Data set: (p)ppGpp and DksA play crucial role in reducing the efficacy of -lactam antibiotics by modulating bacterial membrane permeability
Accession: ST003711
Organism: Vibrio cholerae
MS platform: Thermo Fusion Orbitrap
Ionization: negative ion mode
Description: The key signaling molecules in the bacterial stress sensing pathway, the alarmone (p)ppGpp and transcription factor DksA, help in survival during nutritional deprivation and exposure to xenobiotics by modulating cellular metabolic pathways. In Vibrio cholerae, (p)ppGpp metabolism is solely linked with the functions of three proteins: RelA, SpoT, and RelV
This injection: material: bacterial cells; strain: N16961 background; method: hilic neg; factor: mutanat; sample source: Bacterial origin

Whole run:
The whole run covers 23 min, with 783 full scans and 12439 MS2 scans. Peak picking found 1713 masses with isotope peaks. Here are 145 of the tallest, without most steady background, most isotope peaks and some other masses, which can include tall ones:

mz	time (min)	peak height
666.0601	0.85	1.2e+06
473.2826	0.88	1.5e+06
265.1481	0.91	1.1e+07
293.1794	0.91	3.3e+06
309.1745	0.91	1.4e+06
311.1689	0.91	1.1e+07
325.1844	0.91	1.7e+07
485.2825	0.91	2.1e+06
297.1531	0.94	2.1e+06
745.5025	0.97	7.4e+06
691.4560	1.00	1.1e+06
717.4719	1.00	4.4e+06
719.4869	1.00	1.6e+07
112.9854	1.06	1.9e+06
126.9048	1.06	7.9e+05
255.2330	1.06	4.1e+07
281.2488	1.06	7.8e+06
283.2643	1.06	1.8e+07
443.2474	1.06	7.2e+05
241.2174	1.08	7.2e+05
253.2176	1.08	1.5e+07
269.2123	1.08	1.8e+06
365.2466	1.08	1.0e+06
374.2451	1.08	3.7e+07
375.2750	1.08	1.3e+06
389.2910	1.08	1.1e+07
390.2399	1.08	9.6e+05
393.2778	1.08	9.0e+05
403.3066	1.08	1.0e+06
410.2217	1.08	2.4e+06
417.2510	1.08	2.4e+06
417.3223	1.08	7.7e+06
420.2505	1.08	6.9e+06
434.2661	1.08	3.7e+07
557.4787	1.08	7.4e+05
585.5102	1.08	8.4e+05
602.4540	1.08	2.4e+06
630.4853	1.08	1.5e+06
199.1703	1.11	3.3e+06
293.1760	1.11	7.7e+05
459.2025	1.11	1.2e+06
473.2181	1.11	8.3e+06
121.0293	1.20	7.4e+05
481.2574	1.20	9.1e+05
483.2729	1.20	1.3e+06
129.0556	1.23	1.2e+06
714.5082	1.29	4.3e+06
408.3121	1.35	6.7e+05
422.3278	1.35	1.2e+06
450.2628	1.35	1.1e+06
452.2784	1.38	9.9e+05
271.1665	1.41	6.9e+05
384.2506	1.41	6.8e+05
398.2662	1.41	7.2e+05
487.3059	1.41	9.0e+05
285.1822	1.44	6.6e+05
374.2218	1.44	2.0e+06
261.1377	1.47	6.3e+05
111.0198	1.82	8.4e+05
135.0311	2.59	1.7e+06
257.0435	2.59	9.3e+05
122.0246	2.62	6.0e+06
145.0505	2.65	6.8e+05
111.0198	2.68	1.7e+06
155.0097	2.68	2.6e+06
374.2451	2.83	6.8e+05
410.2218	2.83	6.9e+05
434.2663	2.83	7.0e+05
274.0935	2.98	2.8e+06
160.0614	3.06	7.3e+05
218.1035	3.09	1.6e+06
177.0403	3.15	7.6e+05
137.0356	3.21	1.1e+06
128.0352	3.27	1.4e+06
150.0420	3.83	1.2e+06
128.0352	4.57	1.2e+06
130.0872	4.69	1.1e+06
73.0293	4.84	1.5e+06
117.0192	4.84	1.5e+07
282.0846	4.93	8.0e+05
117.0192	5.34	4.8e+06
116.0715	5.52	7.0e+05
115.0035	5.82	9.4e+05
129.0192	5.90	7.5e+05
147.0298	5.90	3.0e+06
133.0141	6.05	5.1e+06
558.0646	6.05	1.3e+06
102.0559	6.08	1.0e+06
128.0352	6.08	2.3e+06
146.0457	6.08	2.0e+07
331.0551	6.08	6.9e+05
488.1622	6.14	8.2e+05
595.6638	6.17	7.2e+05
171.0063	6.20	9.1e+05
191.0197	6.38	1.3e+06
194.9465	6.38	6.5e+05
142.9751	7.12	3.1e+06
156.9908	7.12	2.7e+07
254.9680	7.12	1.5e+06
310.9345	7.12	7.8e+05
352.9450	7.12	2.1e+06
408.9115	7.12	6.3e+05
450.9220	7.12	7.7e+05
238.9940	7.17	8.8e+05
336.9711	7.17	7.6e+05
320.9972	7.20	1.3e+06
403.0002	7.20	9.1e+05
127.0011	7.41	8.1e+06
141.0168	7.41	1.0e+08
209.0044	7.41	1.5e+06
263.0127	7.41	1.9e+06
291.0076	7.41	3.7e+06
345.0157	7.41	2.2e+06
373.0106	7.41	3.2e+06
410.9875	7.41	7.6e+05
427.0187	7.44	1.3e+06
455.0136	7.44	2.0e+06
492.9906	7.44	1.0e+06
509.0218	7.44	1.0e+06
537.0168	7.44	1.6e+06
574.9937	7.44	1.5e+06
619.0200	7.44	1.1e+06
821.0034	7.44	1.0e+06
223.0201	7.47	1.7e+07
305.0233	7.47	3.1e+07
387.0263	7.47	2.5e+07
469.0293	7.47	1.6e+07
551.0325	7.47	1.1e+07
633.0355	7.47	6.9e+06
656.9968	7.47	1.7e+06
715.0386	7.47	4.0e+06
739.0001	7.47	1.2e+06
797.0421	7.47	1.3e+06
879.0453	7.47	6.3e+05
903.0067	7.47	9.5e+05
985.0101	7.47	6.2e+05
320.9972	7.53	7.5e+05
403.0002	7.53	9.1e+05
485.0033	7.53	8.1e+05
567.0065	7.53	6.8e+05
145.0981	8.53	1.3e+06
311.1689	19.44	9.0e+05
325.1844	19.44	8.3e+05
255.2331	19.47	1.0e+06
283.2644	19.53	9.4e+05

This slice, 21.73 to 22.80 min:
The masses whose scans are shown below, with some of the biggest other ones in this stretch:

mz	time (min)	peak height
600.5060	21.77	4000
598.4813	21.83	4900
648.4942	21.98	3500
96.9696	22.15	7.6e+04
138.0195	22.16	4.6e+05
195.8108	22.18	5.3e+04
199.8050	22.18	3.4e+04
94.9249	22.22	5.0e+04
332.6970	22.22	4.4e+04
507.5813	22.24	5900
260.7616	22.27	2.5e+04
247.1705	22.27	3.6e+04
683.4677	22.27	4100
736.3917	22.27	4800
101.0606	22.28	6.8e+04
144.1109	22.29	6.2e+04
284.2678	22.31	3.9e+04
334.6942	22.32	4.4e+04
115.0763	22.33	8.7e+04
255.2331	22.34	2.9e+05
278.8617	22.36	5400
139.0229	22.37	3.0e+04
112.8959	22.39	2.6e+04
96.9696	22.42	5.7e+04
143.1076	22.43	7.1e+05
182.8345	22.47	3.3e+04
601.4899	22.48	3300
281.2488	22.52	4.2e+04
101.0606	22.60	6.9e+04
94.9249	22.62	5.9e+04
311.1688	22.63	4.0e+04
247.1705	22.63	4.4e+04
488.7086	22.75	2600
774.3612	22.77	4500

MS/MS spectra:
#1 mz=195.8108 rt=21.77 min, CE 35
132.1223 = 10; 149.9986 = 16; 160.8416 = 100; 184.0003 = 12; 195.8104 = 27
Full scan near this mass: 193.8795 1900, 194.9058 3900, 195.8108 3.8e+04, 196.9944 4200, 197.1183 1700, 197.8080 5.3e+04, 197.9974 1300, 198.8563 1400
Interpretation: Reads as inorganic or metal-containing ion. A better scan would help confirm this.

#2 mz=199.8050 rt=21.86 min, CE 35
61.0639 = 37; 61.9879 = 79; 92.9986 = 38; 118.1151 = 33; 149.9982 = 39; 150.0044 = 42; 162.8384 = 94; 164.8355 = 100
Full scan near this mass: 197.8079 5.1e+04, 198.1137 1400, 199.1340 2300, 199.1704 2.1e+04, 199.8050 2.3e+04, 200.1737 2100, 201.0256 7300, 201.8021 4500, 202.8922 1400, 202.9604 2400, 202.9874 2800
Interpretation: Reads as inorganic or metal-containing ion. The spectrum may be mixed.

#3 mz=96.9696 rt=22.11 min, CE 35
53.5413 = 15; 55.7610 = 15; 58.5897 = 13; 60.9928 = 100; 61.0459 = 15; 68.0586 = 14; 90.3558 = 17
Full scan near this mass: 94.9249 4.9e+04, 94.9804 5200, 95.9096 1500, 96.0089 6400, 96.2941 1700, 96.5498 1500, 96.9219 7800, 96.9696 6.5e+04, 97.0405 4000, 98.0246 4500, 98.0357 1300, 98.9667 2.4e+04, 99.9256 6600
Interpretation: Tentative composition CH2ClO3-. A better scan would help confirm this.
Fragment ions:
  m/z 60.9928 CHO3- (HCl lost)
Chance of each structure:
  Carbonic acid, O=C(O)O as [M+Cl]- 0.20
  chloromethanetriol, OC(O)(O)Cl as [M-H]- 0.09
  other 0.71

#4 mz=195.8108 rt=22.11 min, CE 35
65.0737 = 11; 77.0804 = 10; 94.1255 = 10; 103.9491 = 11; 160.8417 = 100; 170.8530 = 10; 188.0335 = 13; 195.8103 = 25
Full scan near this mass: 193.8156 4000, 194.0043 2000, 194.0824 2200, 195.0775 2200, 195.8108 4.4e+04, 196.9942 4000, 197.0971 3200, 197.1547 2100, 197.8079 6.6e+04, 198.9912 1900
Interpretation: Reads as inorganic or metal-containing ion. A better scan would help confirm this.

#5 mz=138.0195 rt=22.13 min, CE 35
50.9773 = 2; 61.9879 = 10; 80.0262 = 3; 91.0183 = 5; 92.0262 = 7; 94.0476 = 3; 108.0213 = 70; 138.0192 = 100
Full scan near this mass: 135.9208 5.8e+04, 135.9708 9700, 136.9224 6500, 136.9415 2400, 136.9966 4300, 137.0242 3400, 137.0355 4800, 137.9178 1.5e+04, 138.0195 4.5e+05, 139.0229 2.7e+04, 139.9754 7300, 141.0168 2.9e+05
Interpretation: Composition C6H4NO3-; not identified further.

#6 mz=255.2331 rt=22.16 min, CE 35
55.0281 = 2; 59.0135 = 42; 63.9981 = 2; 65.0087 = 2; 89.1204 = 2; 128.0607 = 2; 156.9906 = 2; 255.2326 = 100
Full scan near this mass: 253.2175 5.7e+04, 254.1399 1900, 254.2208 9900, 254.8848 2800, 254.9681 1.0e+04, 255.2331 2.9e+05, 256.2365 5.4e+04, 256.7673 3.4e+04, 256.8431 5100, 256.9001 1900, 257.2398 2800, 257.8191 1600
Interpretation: Tentative composition C16H31O2-.
Fragment ions:
  m/z 255.2326 C16H31O2- precursor
  m/z 59.0135 C2H3O2- (C14H28 lost)
Chance of each structure for C16H32O2 [M-H]-:
  tetradecan-2-yl acetate, CCCCCCCCCCCCC(C)OC(C)=O 0.08
  Tetradecyl acetate, CCCCCCCCCCCCCCOC(C)=O 0.05
  tetradecan-7-yl acetate, CCCCCCCC(CCCCCC)OC(C)=O 0.05
  tetradecan-6-yl acetate, CCCCCCCCC(CCCCC)OC(C)=O 0.05
  other 0.77

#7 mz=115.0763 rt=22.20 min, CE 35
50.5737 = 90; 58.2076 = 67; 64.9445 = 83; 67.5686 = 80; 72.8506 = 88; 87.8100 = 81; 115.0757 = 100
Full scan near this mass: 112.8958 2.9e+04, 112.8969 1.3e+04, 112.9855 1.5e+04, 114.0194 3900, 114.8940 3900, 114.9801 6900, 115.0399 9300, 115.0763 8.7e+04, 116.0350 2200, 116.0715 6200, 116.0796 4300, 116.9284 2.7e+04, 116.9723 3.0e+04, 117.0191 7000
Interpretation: Tentative composition C6H11O2-. A better scan would help confirm this. Some main peaks are unassigned, so the spectrum may be mixed.

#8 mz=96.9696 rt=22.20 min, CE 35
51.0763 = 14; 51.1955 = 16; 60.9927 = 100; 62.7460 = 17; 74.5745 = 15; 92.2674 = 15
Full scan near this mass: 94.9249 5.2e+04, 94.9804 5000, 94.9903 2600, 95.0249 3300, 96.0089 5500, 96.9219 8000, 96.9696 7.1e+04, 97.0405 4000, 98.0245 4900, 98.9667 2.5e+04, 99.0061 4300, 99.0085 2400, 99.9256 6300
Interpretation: Tentative composition CH2ClO3-. A better scan would help confirm this.
Fragment ions:
  m/z 60.9927 CHO3- (HCl lost)
Chance of each structure:
  Carbonic acid, O=C(O)O as [M+Cl]- 0.20
  chloromethanetriol, OC(O)(O)Cl as [M-H]- 0.09
  other 0.71

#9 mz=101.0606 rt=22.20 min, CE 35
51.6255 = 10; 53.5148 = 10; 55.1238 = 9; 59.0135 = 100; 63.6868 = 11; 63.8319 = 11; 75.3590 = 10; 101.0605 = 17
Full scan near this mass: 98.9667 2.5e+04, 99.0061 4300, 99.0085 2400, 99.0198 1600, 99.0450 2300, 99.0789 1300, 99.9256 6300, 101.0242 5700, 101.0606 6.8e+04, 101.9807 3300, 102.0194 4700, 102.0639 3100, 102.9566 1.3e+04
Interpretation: C5H9O2-; most likely C5H10O2 as [M-H]-. No structure assigned. A better scan would help confirm this.
Fragment ions:
  m/z 101.0605 C5H9O2- precursor
  m/z 59.0135 C2H3O2- (C3H6 lost)

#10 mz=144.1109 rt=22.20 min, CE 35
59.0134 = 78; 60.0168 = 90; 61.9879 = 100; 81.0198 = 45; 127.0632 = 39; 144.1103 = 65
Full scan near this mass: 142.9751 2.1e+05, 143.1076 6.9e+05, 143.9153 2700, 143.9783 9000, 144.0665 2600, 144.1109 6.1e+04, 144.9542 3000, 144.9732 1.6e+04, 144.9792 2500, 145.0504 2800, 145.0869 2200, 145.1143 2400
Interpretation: Composition C8H15O2-; not identified further. The selected precursor is its M+1 isotope peak.

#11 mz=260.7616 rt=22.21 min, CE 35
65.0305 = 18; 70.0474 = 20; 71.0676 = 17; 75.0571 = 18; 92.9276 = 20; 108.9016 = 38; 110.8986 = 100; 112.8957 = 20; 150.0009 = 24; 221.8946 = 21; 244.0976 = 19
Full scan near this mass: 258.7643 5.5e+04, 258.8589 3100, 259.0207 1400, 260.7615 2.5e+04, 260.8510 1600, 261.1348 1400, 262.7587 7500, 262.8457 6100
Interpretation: Reads as inorganic or metal-containing ion.

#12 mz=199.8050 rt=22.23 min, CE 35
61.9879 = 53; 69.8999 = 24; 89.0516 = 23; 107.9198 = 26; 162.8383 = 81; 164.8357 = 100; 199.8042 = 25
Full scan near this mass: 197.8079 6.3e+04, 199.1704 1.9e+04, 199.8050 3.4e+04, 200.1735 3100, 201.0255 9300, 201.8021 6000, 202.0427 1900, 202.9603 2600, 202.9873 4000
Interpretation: Reads as inorganic or metal-containing ion. A better scan would help confirm this.

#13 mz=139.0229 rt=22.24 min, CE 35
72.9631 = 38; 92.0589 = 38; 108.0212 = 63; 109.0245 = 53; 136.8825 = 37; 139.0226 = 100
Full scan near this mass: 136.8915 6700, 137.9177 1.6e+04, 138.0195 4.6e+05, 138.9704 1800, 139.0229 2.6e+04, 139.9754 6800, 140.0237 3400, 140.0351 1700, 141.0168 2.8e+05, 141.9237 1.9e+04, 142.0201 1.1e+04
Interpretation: Composition C6H4NO3-; not identified further. The selected precursor is its M+1 isotope peak.

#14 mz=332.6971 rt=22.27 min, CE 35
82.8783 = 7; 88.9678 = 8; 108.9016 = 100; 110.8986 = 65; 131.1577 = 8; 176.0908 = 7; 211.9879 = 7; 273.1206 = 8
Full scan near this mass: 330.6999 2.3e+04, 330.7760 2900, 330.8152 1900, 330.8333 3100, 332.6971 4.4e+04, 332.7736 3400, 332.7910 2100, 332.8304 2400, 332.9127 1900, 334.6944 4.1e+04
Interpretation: Reads as inorganic or metal-containing ion.

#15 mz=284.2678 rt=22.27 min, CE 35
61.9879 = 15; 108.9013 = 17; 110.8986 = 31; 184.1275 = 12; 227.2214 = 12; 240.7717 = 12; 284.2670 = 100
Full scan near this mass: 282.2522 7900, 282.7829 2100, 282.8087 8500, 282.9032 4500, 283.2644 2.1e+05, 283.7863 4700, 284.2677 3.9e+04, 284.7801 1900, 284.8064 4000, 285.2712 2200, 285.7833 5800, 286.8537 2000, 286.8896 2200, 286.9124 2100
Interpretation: Tentative composition C18H35O2-. The selected precursor is its M+1 isotope peak.

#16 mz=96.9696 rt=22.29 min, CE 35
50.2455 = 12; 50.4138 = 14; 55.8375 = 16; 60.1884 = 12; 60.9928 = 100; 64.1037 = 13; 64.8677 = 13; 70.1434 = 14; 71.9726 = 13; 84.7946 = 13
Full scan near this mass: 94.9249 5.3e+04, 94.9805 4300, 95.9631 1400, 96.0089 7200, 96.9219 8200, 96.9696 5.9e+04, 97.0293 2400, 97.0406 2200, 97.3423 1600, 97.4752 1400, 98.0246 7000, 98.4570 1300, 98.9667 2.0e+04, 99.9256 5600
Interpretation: Tentative composition CH2ClO3-. A better scan would help confirm this. Some main peaks are unassigned, so the spectrum may be mixed.

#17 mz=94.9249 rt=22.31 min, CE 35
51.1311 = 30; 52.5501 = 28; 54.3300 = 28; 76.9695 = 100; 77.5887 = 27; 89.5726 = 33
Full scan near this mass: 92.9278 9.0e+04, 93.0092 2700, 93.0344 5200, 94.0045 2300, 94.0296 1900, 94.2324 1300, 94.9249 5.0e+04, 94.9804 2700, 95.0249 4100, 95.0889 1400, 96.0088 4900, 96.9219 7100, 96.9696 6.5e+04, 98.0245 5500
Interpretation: Reads as inorganic or metal-containing ion. A better scan would help confirm this.

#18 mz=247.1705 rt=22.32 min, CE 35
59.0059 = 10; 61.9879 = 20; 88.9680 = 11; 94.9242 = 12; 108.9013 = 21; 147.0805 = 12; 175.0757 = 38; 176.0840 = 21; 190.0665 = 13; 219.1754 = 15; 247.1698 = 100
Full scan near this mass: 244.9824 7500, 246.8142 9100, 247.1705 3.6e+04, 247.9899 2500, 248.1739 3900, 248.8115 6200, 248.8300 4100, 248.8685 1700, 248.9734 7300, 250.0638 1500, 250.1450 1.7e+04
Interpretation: Composition C16H23O2-; not identified further. A better scan would help confirm this.

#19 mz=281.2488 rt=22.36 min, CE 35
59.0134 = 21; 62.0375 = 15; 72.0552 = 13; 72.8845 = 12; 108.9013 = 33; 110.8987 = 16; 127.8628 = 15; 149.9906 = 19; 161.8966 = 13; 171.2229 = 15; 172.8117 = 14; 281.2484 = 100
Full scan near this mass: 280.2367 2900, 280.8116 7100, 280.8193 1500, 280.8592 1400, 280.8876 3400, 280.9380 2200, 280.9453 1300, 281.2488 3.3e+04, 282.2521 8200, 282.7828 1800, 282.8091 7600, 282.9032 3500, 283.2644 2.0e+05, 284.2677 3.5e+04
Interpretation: Tentative composition C18H33O2-. A better scan would help confirm this. Some main peaks are unassigned, so the spectrum may be mixed.

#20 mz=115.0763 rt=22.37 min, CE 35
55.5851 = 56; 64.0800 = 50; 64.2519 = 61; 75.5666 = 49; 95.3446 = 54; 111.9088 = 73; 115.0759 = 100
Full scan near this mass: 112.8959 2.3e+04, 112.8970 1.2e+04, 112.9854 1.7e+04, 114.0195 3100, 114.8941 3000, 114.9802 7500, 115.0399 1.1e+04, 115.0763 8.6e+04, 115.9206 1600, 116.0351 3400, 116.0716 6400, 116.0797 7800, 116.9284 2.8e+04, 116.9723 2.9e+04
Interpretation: Tentative composition C6H11O2-. A better scan would help confirm this. Some main peaks are unassigned, so the spectrum may be mixed.

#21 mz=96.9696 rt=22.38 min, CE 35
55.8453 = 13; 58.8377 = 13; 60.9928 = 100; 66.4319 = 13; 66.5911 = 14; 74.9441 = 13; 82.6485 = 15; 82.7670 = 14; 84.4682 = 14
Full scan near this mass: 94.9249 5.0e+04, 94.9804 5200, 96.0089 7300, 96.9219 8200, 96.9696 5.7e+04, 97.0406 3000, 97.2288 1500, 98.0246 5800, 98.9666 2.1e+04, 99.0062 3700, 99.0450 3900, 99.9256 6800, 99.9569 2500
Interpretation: Tentative composition CH2ClO3-. A better scan would help confirm this. Some main peaks are unassigned, so the spectrum may be mixed.

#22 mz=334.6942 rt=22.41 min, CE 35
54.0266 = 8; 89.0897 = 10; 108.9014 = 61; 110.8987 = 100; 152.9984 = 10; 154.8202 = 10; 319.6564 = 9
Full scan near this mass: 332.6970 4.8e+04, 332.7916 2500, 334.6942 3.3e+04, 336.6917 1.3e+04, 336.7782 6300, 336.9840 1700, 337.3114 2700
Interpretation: Reads as inorganic or metal-containing ion. A better scan would help confirm this.

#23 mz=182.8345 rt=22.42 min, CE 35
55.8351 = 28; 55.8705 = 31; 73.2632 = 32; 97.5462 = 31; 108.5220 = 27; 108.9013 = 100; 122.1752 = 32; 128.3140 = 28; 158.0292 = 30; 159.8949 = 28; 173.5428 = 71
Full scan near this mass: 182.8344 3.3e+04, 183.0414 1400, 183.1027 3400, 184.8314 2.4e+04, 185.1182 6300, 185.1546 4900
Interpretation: Reads as inorganic or metal-containing ion. A better scan would help confirm this.

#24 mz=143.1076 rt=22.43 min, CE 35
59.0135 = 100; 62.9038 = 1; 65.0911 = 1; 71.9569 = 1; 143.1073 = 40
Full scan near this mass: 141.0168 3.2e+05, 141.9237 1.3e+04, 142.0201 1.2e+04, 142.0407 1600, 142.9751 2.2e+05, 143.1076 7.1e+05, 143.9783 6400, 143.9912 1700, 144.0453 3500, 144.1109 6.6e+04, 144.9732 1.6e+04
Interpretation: C8H15O2-; most likely C8H16O2 as [M-H]-. No structure assigned.
Fragment ions:
  m/z 143.1073 C8H15O2- precursor
  m/z 59.0135 C2H3O2- (C6H12 lost)
Chance of each structure for C8H16O2 [M-H]-:
  Hexyl acetate, CCCCCCOC(C)=O 0.25
  other 0.75

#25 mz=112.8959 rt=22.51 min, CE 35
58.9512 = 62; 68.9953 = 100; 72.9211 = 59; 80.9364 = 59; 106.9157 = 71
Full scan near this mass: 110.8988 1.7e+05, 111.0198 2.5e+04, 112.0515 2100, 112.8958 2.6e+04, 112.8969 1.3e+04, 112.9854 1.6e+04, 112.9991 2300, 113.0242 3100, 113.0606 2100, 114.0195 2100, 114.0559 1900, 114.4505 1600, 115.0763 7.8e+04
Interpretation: Reads as inorganic or metal-containing ion. The spectrum may be mixed.

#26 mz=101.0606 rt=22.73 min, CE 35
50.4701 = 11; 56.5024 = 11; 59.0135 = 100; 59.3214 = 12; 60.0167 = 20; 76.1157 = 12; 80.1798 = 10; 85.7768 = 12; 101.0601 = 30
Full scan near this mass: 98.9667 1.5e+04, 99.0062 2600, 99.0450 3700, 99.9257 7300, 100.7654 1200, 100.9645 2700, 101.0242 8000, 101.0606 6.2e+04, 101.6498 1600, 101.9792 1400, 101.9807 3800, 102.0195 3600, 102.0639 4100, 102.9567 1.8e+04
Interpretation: C5H9O2-; most likely C5H10O2 as [M-H]-. No structure assigned.
Fragment ions:
  m/z 101.0601 C5H9O2- precursor
  m/z 59.0135 C2H3O2- (C3H6 lost)
Chance of each structure for C5H10O2 [M-H]-:
  Propyl acetate, CCCOC(C)=O 0.14
  Isopropyl acetate, CC(=O)OC(C)C 0.11
  other 0.75

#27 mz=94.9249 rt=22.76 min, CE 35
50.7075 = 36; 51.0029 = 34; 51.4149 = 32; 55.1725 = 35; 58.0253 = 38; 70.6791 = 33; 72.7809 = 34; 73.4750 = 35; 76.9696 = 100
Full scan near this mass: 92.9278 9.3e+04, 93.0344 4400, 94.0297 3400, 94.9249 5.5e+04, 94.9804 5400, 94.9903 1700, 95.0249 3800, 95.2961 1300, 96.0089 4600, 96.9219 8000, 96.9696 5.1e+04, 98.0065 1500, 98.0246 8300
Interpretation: Reads as inorganic or metal-containing ion. A better scan would help confirm this.

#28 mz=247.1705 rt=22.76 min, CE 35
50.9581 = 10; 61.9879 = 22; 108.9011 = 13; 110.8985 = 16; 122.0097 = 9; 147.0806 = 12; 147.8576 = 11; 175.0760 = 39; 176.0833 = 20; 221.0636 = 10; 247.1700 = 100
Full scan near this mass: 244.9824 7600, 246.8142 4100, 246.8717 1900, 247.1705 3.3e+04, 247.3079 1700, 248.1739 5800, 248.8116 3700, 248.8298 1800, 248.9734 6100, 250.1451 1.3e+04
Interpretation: Tentative composition C16H23O2-.

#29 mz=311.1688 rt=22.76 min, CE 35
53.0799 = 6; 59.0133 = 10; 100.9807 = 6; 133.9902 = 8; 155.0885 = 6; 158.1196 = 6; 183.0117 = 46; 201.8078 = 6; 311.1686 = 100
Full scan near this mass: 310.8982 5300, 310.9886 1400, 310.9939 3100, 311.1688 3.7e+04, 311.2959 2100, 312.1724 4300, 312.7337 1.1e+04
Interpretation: C17H27O3S-; most likely C17H28O3S as [M-H]-. No structure assigned. Likely class: Benzene and substituted derivatives. A better scan would help confirm this.
Fragment ions:
  m/z 311.1686 C17H27O3S- precursor
  m/z 183.0117 C8H7O3S- (C9H20 lost)
  m/z 155.0885 C9H15S- (C8H12O3 lost)
  m/z 59.0133 C2H3O2-
Chance of each structure for C17H28O3S [M-H]-:
  4-undecan-3-ylbenzenesulfonic acid, CCCCCCCCC(CC)c1ccc(S(=O)(=O)O)cc1 0.12
  4-undecan-6-ylbenzenesulfonic acid, CCCCCC(CCCCC)c1ccc(S(=O)(=O)O)cc1 0.10
  C11-LAS, CCCCCCC(CCCC)c1ccc(S(=O)(=O)O)cc1 0.06
  4-undecan-2-ylbenzenesulfonic acid, CCCCCCCCCC(C)c1ccc(S(=O)(=O)O)cc1 0.06
  other 0.66

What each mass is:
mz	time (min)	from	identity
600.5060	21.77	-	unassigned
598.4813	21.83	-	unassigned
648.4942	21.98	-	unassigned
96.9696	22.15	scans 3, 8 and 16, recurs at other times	tentatively CH2ClO3- (perhaps background, or a peak's tail)
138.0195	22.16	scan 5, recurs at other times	probably C6H4NO3- (perhaps background, or a peak's tail)
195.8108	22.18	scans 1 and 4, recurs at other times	probably an inorganic or metal-containing ion (perhaps background, or a peak's tail)
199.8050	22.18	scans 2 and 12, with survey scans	probably an isotope peak of 197.8079
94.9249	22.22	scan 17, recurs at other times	probably an inorganic or metal-containing ion (perhaps background, or a peak's tail)
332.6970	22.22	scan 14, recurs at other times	probably an inorganic or metal-containing ion (perhaps background, or a peak's tail)
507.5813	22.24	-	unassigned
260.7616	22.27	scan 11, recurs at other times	probably an inorganic or metal-containing ion (perhaps background, or a peak's tail)
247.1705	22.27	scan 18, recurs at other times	probably C16H23O2- (perhaps background, or a peak's tail)
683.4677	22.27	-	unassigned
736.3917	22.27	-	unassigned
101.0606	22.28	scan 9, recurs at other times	probably C5H10O2 [M-H]- (perhaps background, or a peak's tail)
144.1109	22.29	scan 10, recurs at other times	perhaps an isotope peak of C8H15O2- (perhaps background, or a peak's tail)
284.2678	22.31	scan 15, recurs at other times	perhaps an isotope peak of C18H35O2- (perhaps background, or a peak's tail)
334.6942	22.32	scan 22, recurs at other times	probably an inorganic or metal-containing ion (perhaps background, or a peak's tail)
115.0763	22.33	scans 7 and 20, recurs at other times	tentatively C6H11O2- (the spectrum may be mixed) (perhaps background, or a peak's tail)
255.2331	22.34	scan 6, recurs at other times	tentatively C16H31O2- (perhaps background, or a peak's tail)
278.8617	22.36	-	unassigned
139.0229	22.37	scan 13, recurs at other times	perhaps an isotope peak of C6H4NO3- (perhaps background, or a peak's tail)
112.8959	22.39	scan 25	probably an inorganic or metal-containing ion
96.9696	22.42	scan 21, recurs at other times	tentatively CH2ClO3- (the spectrum may be mixed) (perhaps background, or a peak's tail)
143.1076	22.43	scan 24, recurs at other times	probably C8H16O2 [M-H]- (perhaps background, or a peak's tail)
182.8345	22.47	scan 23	probably an inorganic or metal-containing ion
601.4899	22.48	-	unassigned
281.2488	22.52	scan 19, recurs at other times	tentatively C18H33O2- (the spectrum may be mixed) (perhaps background, or a peak's tail)
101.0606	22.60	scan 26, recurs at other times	probably C5H10O2 [M-H]- (perhaps background, or a peak's tail)
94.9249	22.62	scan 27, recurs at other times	probably an inorganic or metal-containing ion (perhaps background, or a peak's tail)
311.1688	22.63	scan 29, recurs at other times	probably C17H28O3S [M-H]- (perhaps background, or a peak's tail)
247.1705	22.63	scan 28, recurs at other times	tentatively C16H23O2- (perhaps background, or a peak's tail)
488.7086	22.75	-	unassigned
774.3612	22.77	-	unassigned